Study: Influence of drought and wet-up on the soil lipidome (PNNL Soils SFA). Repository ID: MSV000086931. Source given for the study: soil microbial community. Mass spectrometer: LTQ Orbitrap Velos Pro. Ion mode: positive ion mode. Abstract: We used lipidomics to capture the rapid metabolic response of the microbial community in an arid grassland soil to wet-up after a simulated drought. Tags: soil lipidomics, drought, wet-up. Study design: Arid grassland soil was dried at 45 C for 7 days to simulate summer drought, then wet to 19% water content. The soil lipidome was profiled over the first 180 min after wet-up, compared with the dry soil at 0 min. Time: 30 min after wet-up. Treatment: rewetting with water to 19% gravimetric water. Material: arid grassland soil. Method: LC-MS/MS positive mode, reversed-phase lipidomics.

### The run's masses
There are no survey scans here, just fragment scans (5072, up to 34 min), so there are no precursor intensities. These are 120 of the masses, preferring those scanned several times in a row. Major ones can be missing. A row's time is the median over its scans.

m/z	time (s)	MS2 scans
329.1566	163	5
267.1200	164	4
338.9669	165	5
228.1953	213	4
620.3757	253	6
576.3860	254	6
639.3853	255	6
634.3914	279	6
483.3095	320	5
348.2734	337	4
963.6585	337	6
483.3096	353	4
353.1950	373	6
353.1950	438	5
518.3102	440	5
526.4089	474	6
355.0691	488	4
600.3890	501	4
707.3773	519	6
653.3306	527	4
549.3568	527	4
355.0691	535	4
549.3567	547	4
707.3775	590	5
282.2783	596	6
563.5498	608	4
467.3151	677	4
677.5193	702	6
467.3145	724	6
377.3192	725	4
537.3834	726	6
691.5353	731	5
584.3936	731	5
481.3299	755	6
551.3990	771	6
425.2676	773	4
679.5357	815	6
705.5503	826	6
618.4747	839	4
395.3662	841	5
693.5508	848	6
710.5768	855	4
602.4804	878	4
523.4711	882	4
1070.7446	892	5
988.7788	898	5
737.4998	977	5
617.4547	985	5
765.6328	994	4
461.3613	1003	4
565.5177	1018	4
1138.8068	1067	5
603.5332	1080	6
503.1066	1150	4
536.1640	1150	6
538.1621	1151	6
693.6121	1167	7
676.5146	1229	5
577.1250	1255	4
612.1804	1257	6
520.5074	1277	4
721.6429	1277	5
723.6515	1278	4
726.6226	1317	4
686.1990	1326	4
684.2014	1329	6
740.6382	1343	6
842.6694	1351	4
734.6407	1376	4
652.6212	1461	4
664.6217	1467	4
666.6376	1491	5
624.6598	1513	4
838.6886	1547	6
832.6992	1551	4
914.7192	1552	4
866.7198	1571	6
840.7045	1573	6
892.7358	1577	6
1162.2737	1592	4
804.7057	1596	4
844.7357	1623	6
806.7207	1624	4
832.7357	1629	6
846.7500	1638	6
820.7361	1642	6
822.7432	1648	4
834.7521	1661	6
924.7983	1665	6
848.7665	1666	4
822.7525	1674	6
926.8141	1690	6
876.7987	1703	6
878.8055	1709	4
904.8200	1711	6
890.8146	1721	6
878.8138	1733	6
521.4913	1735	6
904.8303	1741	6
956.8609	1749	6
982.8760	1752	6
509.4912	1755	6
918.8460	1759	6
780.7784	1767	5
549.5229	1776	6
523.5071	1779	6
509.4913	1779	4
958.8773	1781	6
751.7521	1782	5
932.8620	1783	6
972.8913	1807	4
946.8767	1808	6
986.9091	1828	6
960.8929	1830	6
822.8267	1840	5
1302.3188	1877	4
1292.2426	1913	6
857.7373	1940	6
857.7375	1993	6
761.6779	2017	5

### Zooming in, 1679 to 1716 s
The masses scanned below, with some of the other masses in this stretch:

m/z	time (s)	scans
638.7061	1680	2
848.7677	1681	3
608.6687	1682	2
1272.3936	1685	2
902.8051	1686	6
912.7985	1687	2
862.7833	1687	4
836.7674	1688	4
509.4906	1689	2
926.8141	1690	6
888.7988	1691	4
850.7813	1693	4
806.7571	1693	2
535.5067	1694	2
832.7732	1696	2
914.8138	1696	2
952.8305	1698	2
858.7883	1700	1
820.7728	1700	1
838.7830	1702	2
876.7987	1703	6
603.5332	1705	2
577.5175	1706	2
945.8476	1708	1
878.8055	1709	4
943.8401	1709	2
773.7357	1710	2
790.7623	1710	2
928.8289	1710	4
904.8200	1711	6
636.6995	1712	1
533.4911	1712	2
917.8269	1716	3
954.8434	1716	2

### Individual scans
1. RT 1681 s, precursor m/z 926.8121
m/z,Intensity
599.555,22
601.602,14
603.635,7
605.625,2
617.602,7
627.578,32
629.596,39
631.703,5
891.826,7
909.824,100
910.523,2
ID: Tentative composition C59H108NO6+. This scan alone may not settle the call. Much of the strong signal is not assigned to this ion.

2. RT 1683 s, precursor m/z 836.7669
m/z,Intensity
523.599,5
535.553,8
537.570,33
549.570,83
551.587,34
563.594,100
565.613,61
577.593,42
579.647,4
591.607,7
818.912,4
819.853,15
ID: Tentative composition C52H102NO6+. This scan alone may not settle the call.

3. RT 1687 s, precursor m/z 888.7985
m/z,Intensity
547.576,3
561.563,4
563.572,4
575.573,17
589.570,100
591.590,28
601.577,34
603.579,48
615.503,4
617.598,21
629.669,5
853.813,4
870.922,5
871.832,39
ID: Tentative composition C56H106NO6+. This scan alone may not settle the call.

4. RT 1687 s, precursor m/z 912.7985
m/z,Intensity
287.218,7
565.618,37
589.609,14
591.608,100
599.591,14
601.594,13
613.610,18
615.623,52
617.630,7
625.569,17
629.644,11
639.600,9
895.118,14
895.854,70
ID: Assigned product ions: 613.610 C39H81O4+, 591.608 C40H79O2+. Tentative composition C58H106NO6+.

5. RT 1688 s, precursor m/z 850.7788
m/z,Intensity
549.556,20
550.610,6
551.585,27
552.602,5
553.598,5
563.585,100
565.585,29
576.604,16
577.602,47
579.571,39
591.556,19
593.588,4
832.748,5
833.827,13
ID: Tentative composition C53H102NO6+. The selected precursor is its M+2 isotope peak.

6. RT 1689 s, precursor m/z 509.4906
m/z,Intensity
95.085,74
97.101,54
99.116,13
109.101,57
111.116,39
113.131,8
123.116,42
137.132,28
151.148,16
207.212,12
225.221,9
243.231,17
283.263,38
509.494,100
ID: Assigned ions: 109.101 C8H13+, 97.101 C7H13+, 95.085 C7H11+. Tentative composition C33H65O3+. Confidence 0.66.

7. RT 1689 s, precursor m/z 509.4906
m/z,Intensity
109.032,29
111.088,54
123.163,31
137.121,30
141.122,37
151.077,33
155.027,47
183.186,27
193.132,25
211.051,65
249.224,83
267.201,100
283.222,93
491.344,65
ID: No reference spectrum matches. No formula scored well.

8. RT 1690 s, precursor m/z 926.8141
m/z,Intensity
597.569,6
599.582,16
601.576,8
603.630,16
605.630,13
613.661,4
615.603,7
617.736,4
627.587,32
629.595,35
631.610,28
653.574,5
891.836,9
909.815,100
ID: Peaks explained: 615.603 C42H79O2+, 613.661 C44H85+, 601.576 C37H77O5+. Tentative composition C59H108NO6+. Confidence 0.88. Likely class: Glycerolipids.

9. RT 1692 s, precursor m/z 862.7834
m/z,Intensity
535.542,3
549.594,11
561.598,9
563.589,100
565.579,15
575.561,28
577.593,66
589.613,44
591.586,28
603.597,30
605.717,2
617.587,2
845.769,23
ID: Tentative composition C54H104NO6+.

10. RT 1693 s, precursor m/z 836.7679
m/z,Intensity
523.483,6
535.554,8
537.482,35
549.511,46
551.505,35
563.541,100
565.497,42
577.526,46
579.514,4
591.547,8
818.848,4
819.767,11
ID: The ion is C52H102NO6+.

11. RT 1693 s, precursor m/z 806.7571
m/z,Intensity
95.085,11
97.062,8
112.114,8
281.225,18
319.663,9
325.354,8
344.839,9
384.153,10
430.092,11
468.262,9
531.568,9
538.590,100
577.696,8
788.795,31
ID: Assigned product ions: 538.590 C36H76NO+, 281.225 C21H29+, 95.085 C7H11+. Tentative composition C51H100NO5+. Confidence 0.82.

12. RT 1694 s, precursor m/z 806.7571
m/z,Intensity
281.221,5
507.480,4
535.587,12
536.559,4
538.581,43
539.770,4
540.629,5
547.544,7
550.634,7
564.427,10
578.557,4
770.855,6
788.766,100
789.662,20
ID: Tentative composition C51H100NO5+.

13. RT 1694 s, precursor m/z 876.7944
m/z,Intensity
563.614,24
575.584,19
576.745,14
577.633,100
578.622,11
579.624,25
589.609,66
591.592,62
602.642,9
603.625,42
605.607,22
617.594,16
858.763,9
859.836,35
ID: The ion is C55H106NO6+. This scan alone may not settle the call.

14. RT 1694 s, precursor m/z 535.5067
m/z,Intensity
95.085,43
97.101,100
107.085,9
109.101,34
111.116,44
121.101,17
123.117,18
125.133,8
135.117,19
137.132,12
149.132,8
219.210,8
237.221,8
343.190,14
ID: Assigned ions: 111.116 C8H15+, 109.101 C8H13+, 97.101 C7H13+, 95.085 C7H11+. Tentative composition C35H67O3+. Confidence 0.58.

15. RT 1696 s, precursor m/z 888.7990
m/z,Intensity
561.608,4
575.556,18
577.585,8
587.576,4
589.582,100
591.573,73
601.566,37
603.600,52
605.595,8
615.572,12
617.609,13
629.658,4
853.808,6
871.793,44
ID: The ion is C56H106NO6+. This scan alone may not settle the call.

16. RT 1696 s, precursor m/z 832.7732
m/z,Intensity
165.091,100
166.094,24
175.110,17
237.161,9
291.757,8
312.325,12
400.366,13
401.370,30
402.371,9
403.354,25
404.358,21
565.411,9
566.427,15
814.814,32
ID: Assigned product ions: 403.354 C27H47O2+, 312.325 C20H42NO+, 175.110 C12H15O+, 165.091 C10H13O2+. Tentative composition C53H102NO5+. Confidence 0.53.

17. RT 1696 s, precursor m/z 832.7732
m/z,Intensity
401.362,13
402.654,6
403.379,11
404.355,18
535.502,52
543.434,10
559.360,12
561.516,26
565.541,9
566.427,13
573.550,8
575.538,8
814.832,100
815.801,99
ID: Tentative composition C53H102NO5+. This scan alone may not settle the call.

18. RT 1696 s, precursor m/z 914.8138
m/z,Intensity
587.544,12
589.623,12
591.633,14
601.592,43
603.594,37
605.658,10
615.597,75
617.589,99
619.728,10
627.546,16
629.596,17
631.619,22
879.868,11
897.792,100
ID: Assigned product ions: 897.792 C58H105O6+, 605.658 C42H85O+, 601.592 C41H77O2+. The ion is C58H108NO6+.

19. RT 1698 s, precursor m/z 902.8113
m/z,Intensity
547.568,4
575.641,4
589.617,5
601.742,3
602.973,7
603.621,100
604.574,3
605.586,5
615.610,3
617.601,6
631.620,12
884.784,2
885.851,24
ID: The ion is C57H108NO6+. This scan alone may not settle the call.

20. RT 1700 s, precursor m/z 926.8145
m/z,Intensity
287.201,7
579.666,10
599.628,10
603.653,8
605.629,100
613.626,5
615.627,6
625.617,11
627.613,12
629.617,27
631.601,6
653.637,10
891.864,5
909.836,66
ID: Fragments: 631.601 C42H79O3+, 613.626 C43H81O+, 287.201 C19H27O2+. Tentative composition C59H108NO6+.

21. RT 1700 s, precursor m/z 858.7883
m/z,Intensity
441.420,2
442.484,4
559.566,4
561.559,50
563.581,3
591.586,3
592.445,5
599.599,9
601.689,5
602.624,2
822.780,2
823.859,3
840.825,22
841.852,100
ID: Tentative composition C55H104NO5+. Much of the strong signal is not assigned to this ion.

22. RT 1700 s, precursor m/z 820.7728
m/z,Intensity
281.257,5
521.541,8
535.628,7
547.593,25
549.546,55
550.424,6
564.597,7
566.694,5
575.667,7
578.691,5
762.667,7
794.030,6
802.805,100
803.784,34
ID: Tentative composition C52H102NO5+. This scan alone may not settle the call.

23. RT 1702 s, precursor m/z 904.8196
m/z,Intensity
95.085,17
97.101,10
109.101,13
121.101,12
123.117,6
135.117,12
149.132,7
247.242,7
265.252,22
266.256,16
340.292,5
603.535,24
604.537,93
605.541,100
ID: The ion is C57H108NO6+. The selected precursor is its M+2 isotope peak.

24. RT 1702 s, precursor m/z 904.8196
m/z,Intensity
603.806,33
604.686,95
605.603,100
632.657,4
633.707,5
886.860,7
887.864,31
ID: Tentative composition C57H108NO6+. The selected precursor is its M+2 isotope peak.

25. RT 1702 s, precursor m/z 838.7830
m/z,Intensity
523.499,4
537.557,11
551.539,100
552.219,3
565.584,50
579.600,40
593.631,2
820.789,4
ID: Fragment formulas: 551.539 C36H71O3+, 537.557 C36H73O2+. Tentative composition C52H104NO6+.

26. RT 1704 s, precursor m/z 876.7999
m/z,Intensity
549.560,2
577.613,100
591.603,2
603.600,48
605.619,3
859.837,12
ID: The ion is C55H106NO6+. Confidence 0.96. Likely class: Glycerolipids. This scan alone may not settle the call.

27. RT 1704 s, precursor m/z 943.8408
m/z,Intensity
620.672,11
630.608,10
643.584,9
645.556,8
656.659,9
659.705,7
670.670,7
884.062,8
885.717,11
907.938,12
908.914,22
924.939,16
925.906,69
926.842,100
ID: The ion is C59H111N2O6+. Another ion of the same compound would help confirm this.

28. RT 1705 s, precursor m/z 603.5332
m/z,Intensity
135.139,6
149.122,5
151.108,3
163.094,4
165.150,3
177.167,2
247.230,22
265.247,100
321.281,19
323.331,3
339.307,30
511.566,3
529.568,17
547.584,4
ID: Tentative composition C39H71O4+. Much of the strong signal is not assigned to this ion.

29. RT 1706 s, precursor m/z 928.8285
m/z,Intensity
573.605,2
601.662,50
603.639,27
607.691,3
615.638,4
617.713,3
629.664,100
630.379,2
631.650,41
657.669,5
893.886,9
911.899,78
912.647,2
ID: Tentative composition C59H110NO6+. This scan alone may not settle the call.

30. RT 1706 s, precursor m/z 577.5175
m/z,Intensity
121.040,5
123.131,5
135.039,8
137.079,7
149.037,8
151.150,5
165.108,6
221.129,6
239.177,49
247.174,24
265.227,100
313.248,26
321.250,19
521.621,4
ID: The ion is C37H69O4+. This scan alone may not settle the call. Much of the strong signal is not assigned to this ion.

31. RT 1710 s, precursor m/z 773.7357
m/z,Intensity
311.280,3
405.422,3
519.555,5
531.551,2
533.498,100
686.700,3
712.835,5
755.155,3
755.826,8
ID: Tentative composition C51H97O4+. Another ion of the same compound would help confirm this. Much of the strong signal is not assigned to this ion.

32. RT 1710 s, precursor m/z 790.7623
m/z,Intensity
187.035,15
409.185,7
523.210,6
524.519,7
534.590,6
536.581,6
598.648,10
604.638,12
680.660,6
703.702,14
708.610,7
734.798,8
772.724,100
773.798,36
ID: Tentative composition C51H100NO4+. This scan alone may not settle the call.

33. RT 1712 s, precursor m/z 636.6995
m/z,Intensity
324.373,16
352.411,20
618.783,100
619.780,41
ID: Reads as inorganic or metal-containing ion. This scan alone may not settle the call. Confidence 0.78.

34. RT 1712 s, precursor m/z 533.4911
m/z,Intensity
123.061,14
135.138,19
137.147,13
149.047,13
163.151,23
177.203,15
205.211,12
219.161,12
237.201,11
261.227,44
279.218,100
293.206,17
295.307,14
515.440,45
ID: Tentative composition C35H65O3+. This scan alone may not settle the call. Much of the strong signal is not assigned to this ion.

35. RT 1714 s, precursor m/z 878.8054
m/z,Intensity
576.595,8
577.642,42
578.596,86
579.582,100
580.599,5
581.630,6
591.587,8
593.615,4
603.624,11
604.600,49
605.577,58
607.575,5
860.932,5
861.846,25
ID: Tentative composition C55H106NO6+. The selected precursor is its M+2 isotope peak.

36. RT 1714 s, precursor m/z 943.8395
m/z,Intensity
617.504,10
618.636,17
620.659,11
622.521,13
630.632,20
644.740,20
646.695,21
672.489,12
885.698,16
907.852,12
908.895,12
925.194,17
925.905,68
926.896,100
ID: Tentative composition C59H111N2O6+. Another ion of the same compound would help confirm this.

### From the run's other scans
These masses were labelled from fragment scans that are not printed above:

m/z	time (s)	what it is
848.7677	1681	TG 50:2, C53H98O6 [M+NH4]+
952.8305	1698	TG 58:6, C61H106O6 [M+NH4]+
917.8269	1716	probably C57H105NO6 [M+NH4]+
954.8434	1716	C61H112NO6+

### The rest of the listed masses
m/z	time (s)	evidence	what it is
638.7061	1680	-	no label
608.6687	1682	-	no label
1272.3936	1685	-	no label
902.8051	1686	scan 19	probably C57H108NO6+
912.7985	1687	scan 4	tentatively C58H106NO6+
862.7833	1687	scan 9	tentatively C54H104NO6+
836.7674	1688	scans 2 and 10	tentatively C52H102NO6+
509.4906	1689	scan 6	tentatively C33H65O3+
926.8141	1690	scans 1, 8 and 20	tentatively C59H108NO6+ (the spectrum may be mixed)
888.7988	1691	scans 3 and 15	tentatively C56H106NO6+
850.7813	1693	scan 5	perhaps an isotope peak of C53H102NO6+
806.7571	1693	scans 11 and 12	tentatively C51H100NO5+
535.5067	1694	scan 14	tentatively C35H67O3+
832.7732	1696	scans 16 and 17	tentatively C53H102NO5+
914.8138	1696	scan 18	probably C58H108NO6+
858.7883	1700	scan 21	tentatively C55H104NO5+ (the spectrum may be mixed)
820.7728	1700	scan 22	tentatively C52H102NO5+
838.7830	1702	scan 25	tentatively C52H104NO6+
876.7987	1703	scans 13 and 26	probably C55H106NO6+
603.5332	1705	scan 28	tentatively C39H71O4+ (the spectrum may be mixed)
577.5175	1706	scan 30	probably C37H69O4+ (the spectrum may be mixed)
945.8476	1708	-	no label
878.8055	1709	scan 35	perhaps an isotope peak of C55H106NO6+
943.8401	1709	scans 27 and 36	probably C59H111N2O6+
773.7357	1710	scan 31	tentatively C51H97O4+ (the spectrum may be mixed)
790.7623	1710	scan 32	tentatively C51H100NO4+
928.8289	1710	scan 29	tentatively C59H110NO6+
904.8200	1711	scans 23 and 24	perhaps an isotope peak of C57H108NO6+
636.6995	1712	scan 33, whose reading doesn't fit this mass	no label
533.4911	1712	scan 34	tentatively C35H65O3+ (the spectrum may be mixed)